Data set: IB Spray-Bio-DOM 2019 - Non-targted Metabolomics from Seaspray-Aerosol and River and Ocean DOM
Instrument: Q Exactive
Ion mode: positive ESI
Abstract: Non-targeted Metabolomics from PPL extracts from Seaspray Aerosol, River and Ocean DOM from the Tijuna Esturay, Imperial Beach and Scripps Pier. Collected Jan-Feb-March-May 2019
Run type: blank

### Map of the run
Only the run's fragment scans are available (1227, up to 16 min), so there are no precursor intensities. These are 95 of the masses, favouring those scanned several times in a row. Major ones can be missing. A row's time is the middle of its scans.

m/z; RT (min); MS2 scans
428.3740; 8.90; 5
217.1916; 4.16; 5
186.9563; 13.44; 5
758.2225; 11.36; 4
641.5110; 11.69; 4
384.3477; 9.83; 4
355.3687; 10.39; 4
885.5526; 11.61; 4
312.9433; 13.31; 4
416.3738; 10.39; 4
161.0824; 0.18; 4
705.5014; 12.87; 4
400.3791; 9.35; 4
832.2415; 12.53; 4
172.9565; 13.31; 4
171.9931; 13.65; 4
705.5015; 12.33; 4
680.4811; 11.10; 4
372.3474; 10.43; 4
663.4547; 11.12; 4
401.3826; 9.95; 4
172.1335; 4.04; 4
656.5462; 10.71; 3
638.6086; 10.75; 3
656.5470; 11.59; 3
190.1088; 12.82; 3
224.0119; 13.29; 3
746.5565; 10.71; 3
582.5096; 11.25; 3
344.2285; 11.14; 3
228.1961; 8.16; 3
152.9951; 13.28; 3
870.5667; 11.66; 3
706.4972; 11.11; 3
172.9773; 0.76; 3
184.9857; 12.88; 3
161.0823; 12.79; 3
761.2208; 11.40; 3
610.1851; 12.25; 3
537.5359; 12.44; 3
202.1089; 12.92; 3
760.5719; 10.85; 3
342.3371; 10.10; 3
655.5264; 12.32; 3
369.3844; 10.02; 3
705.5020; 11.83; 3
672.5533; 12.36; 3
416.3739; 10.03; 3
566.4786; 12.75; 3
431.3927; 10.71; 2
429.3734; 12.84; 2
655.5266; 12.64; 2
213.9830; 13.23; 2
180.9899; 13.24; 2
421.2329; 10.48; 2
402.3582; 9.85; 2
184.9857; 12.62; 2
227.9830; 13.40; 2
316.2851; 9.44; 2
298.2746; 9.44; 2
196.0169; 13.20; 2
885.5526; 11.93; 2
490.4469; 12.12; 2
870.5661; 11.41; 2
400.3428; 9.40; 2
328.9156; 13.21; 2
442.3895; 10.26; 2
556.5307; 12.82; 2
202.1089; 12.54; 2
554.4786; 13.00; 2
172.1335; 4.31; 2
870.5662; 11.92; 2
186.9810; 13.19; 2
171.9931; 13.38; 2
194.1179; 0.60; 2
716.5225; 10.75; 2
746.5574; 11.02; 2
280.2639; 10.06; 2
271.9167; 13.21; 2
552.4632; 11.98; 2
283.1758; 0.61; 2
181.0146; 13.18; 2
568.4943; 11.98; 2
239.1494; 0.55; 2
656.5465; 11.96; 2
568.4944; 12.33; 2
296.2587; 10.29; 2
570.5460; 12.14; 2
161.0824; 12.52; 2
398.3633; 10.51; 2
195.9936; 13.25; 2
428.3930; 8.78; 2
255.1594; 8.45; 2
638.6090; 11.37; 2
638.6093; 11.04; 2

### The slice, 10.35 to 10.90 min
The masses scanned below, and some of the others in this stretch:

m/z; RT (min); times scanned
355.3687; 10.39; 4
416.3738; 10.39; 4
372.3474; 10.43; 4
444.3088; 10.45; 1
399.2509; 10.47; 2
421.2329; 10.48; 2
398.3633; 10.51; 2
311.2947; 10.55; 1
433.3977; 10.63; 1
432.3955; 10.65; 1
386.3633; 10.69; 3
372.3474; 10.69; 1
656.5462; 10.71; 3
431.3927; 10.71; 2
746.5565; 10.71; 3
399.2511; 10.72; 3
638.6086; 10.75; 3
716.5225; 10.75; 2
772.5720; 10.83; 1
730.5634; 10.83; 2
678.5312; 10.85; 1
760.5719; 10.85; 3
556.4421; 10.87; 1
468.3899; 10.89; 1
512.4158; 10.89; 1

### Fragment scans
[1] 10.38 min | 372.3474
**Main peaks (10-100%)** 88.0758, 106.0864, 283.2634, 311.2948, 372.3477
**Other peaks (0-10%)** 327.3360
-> Composition C22H46NO3+; not identified further.
Fragment ions:
  88.0758: C4H10NO+
  106.0864: C4H12NO2+
  283.2634: C18H35O2+ loss of C4H11NO
  311.2948: C20H39O2+ loss of C2H7NO
  372.3477: C22H46NO3+ precursor

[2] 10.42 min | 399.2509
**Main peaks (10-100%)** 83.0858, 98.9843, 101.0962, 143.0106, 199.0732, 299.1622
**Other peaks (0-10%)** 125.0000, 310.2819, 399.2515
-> Level 2: Tri(butoxyethyl)phosphate | C18H39O7P | [M+H]+ | CCCCOCCOP(=O)(OCCOCCCC)OCCOCCCC A positional isomer or stereoisomer could give the same spectrum.
Fragment ions:
  83.0858: C6H11+
  98.9843: H4O4P+
  101.0962: C6H13O+
  125.0000: C2H6O4P+
  143.0106: C2H8O5P+
  199.0732: C6H16O5P+
  299.1622: C12H28O6P+ loss of C6H12O
  399.2515: C18H40O7P+ precursor

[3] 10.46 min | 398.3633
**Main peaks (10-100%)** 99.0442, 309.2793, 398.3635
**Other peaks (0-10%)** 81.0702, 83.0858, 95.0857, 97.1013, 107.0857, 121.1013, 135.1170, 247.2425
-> Ion C24H48NO3+, likely [M]+ of C24H48NO3; structure open.
Fragment ions:
  81.0702: C6H9+
  83.0858: C6H11+
  95.0857: C7H11+
  97.1013: C7H13+
  99.0442: C5H7O2+
  107.0857: C8H11+
  121.1013: C9H13+
  135.1170: C10H15+
  309.2793: C20H37O2+ loss of C4H11NO
  398.3635: C24H48NO3+ precursor

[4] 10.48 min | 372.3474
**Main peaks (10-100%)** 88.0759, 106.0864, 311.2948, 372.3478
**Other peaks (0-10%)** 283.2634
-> Composition C22H46NO3+; not identified further. Likely class: Fatty Acyls.
Fragment ions:
  88.0759: C4H10NO+
  106.0864: C4H12NO2+
  283.2634: C18H35O2+ loss of C4H11NO
  311.2948: C20H39O2+ loss of C2H7NO
  372.3478: C22H46NO3+ precursor

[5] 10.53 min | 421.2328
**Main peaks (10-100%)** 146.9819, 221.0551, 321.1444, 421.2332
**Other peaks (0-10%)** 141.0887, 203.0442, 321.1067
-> Ion C18H39NaO7P+, likely [M+Na]+ of C18H39O7P; structure open.
Fragment ions:
  141.0887: C6H14NaO2+
  146.9819: C2H5NaO4P+
  203.0442: C6H13NaO4P+
  221.0551: C6H15NaO5P+
  321.1444: C12H27NaO6P+ loss of C6H12O
  421.2332: C18H39NaO7P+ precursor
Ranked candidates for C18H39O7P [M+Na]+:
  Tri(butoxyethyl)phosphate, CCCCOCCOP(=O)(OCCOCCCC)OCCOCCCC, p=17%
  other, p=83%

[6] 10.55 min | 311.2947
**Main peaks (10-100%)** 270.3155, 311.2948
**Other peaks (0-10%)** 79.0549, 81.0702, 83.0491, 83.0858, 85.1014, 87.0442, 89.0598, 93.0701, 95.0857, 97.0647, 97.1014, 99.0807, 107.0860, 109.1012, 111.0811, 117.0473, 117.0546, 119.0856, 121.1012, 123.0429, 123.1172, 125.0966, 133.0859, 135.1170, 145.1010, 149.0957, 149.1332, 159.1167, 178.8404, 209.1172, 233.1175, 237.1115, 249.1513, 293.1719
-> Ion C20H39O2+, likely [M+H]+ of C20H38O2; structure open.
Fragment ions:
  79.0549: C6H7+
  81.0702: C6H9+
  83.0491: C5H7O+
  83.0858: C6H11+
  85.1014: C6H13+
  87.0442: C4H7O2+
  93.0701: C7H9+
  95.0857: C7H11+
  97.0647: C6H9O+
  97.1014: C7H13+
  99.0807: C6H11O+
  107.0860: C8H11+
  109.1012: C8H13+
  111.0811: C7H11O+
  119.0856: C9H11+
  121.1012: C9H13+
  123.1172: C9H15+ loss of C11H24O2
  125.0966: C8H13O+ loss of C12H26O
  135.1170: C10H15+
  149.1332: C11H17+
  311.2948: C20H39O2+ precursor

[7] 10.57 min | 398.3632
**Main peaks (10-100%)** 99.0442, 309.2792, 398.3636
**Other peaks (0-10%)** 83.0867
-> Composition C24H48NO3+; not identified further. Likely class: Fatty Acyls.
Fragment ions:
  83.0867: C6H11+
  99.0442: C5H7O2+
  309.2792: C20H37O2+ loss of C4H11NO
  398.3636: C24H48NO3+ precursor
Ranked candidates for C24H48NO3 [M]+:
  CCCCCCCCC=CCCCCCCCC(=O)OCC[N+](C)(C)CCO, p=46%
  other, p=54%

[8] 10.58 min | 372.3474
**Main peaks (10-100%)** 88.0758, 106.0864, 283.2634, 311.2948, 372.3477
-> Ion C22H46NO3+, likely [M+H]+ of C22H45NO3; structure open. Likely class: Fatty Acyls.
Fragment ions:
  88.0758: C4H10NO+
  106.0864: C4H12NO2+
  283.2634: C18H35O2+ loss of C4H11NO
  311.2948: C20H39O2+ loss of C2H7NO
  372.3477: C22H46NO3+ precursor
Ranked candidates for C22H45NO3 [M+H]+:
  N,N-bis(2-hydroxyethyl)octadecanamide, CCCCCCCCCCCCCCCCCC(=O)N(CCO)CCO, p=28%
  2-(2-hydroxyethylamino)ethyl octadecanoate, CCCCCCCCCCCCCCCCCC(=O)OCCNCCO, p=24%
  other, p=48%

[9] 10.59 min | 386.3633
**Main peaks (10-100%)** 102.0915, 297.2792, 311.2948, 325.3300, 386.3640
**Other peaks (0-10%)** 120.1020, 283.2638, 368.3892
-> Ion C23H48NO3+, likely [M+H]+ of C23H47NO3; structure open.
Fragment ions:
  102.0915: C5H12NO+
  120.1020: C5H14NO2+
  283.2638: C18H35O2+ loss of C5H13NO
  297.2792: C19H37O2+ loss of C4H11NO
  311.2948: C20H39O2+ loss of C3H9NO
  386.3640: C23H48NO3+ precursor
Ranked candidates for C23H47NO3 [M+H]+:
  2-[2-hydroxyethyl(methyl)amino]ethyl octadecanoate, CCCCCCCCCCCCCCCCCC(=O)OCCN(C)CCO, p=15%
  CCCCCCCCCCCCCCCCCC(=O)N(CCO)CC(C)O (in silico), p=3%
  other, p=82%

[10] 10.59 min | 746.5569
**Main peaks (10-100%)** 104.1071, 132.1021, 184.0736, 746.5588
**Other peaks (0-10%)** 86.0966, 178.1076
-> Ion C44H76NO8+, likely [M+H]+ of C44H75NO8; structure open. Likely class: Glycerolipids.
Fragment ions:
  86.0966: C5H12N+
  104.1071: C5H14NO+
  132.1021: C6H14NO2+
  178.1076: C7H16NO4+
  746.5588: C44H76NO8+ precursor

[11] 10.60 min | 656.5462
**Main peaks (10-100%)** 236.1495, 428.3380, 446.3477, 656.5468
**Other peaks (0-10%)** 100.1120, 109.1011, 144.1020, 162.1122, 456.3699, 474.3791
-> Fragments are those of a DGTS or DGTA betaine lipid. Mass fits DGTS 28:0, C38H73NO7, as [M+H]+. Sum composition; the individual chains are not resolved.
Fragment ions:
  100.1120: C6H14N+
  109.1011: C8H13+
  144.1020: C7H14NO2+
  162.1122: C7H16NO3+
  236.1495: C10H22NO5+
  428.3380: C24H46NO5+
  446.3477: C24H48NO6+
  456.3699: C26H50NO5+
  474.3791: C26H52NO6+ loss of C12H22O
  656.5468: C38H74NO7+ precursor

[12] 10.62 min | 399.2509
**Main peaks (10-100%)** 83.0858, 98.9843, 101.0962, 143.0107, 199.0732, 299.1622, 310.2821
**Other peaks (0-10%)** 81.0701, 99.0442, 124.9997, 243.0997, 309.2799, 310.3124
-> C18H39O7P, seen as [M+H]+; assigned to Tri(butoxyethyl)phosphate, CCCCOCCOP(=O)(OCCOCCCC)OCCOCCCC.
Fragment ions:
  81.0701: C6H9+
  83.0858: C6H11+
  98.9843: H4O4P+
  99.0442: C5H7O2+
  101.0962: C6H13O+
  124.9997: C2H6O4P+
  143.0107: C2H8O5P+
  199.0732: C6H16O5P+
  243.0997: C8H20O6P+ loss of C10H20O
  299.1622: C12H28O6P+ loss of C6H12O
Ranked candidates for C18H39O7P [M+H]+:
  Tri(butoxyethyl)phosphate, CCCCOCCOP(=O)(OCCOCCCC)OCCOCCCC, p=91%
  other, p=9%

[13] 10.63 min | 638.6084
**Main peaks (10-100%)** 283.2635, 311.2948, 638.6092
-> Composition C40H80NO4+; not identified further.
Fragment ions:
  283.2635: C18H35O2+
  311.2948: C20H39O2+
  638.6092: C40H80NO4+ precursor

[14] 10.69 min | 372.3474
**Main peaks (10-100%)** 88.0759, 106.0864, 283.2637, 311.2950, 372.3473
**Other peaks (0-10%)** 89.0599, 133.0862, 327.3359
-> Composition C22H46NO3+; not identified further. Likely class: Fatty Acyls.
Fragment ions:
  88.0759: C4H10NO+
  106.0864: C4H12NO2+
  283.2637: C18H35O2+ loss of C4H11NO
  311.2950: C20H39O2+ loss of C2H7NO
  372.3473: C22H46NO3+ precursor

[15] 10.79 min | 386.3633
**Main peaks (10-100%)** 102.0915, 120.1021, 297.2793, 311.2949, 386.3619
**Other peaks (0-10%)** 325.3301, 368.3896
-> Ion C23H48NO3+, likely [M+H]+ of C23H47NO3; structure open.
Fragment ions:
  102.0915: C5H12NO+
  120.1021: C5H14NO2+
  297.2793: C19H37O2+ loss of C4H11NO
  311.2949: C20H39O2+ loss of C3H9NO
  386.3619: C23H48NO3+ precursor
Ranked candidates for C23H47NO3 [M+H]+:
  2-[2-hydroxyethyl(methyl)amino]ethyl octadecanoate, CCCCCCCCCCCCCCCCCC(=O)OCCN(C)CCO, p=15%
  CCCCCCCCCCCCCCCCCC(=O)N(CCO)CC(C)O (in silico), p=3%
  other, p=82%

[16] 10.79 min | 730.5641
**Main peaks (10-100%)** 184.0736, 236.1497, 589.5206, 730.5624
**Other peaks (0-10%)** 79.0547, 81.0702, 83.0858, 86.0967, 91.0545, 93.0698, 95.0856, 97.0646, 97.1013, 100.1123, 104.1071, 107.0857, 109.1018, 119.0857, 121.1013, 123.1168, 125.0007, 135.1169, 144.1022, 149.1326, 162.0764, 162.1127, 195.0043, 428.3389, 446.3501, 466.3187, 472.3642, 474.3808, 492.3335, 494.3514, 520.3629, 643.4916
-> DGTS 34:5, C44H75NO7, [M+H]+; DGTS or DGTA betaine lipid by its class-specific fragments. Only the total of carbons and double bonds is known.
Fragment ions:
  79.0547: C6H7+
  81.0702: C6H9+
  83.0858: C6H11+
  91.0545: C7H7+
  93.0698: C7H9+
  95.0856: C7H11+
  97.0646: C6H9O+
  97.1013: C7H13+
  100.1123: C6H14N+
  107.0857: C8H11+
  109.1018: C8H13+
  119.0857: C9H11+
  121.1013: C9H13+
  123.1168: C9H15+
  135.1169: C10H15+
  144.1022: C7H14NO2+
  149.1326: C11H17+
  162.0764: C6H12NO4+
  162.1127: C7H16NO3+
  236.1497: C10H22NO5+
  428.3389: C24H46NO5+
  472.3642: C26H50NO6+
  474.3808: C26H52NO6+
  492.3335: C28H46NO6+
  520.3629: C30H50NO6+
  589.5206: C38H69O4+ loss of C6H7NO3
  730.5624: C44H76NO7+ precursor

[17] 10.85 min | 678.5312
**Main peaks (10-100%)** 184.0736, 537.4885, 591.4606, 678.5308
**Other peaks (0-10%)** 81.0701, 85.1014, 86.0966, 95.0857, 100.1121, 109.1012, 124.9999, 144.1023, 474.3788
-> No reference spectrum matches. No confident formula. Fragments with one fitting formula: 100.1121 C6H14N+, 95.0857 C7H11+, 86.0966 C5H12N+, 81.0701 C6H9+.

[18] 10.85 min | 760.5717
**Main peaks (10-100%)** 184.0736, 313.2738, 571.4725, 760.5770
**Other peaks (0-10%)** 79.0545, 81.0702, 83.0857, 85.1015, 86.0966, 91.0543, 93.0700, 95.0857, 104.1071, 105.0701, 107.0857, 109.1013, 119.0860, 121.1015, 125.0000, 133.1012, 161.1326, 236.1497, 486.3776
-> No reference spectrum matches. No confident formula. Fragments with one fitting formula: 119.0860 C9H11+, 109.1013 C8H13+, 105.0701 C8H9+, 104.1071 C5H14NO+, 95.0857 C7H11+, 93.0700 C7H9+, 91.0543 C7H7+, 86.0966 C5H12N+, 85.1015 C6H13+, 81.0702 C6H9+, 79.0545 C6H7+.

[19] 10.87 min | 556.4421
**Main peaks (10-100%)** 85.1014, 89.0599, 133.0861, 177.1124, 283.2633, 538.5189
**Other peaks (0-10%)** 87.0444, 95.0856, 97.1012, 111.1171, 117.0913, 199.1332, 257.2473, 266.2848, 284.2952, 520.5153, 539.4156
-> Tentatively Octaethylene glycol monododecyl ether, CCCCCCCCCCCCOCCOCCOCCOCCOCCOCCOCCOCCO or a related isomer (C28H58O9, [M+NH4]+).
Fragment ions:
  85.1014: C6H13+
  87.0444: C4H7O2+
  89.0599: C4H9O2+
  95.0856: C7H11+
  97.1012: C7H13+
  111.1171: C8H15+
  117.0913: C6H13O2+
  133.0861: C6H13O3+
  177.1124: C8H17O4+
  199.1332: C11H19O3+
  257.2473: C16H33O2+
  266.2848: C18H36N+
  283.2633: C18H35O2+
  284.2952: C18H38NO+
  539.4156: C28H59O9+ loss of NH3

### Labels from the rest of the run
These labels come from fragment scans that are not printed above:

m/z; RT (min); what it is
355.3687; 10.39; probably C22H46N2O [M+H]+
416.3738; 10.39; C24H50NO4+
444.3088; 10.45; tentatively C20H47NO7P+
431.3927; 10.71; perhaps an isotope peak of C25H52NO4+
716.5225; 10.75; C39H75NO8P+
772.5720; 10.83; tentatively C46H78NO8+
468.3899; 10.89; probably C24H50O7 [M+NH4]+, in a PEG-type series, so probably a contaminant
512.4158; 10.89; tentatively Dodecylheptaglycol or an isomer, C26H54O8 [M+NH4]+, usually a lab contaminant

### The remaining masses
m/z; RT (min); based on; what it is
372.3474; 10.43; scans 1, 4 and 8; probably C22H45NO3 [M+H]+
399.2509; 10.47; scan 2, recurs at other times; putatively Tri(butoxyethyl)phosphate, C18H39O7P [M+H]+, usually a lab contaminant (perhaps background, or a peak's tail)
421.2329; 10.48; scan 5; probably C18H39O7P [M+Na]+
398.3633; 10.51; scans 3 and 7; probably C24H48NO3 [M]+
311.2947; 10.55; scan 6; probably C20H38O2 [M+H]+
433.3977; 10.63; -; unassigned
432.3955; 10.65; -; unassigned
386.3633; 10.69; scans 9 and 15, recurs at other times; probably C23H47NO3 [M+H]+ (perhaps background, or a peak's tail)
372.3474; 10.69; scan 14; C22H46NO3+
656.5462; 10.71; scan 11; DGTS 28:0, C38H73NO7 [M+H]+
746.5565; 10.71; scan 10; probably C44H75NO8 [M+H]+
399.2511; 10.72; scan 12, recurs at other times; Tri(butoxyethyl)phosphate, C18H39O7P [M+H]+, usually a lab contaminant (perhaps background, or a peak's tail)
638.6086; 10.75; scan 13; C40H80NO4+
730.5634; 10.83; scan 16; DGTS 34:5, C44H75NO7 [M+H]+
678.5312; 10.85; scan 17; unassigned
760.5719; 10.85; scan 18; unassigned
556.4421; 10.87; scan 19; tentatively Octaethylene glycol monododecyl ether or an isomer, C28H58O9 [M+NH4]+, usually a lab contaminant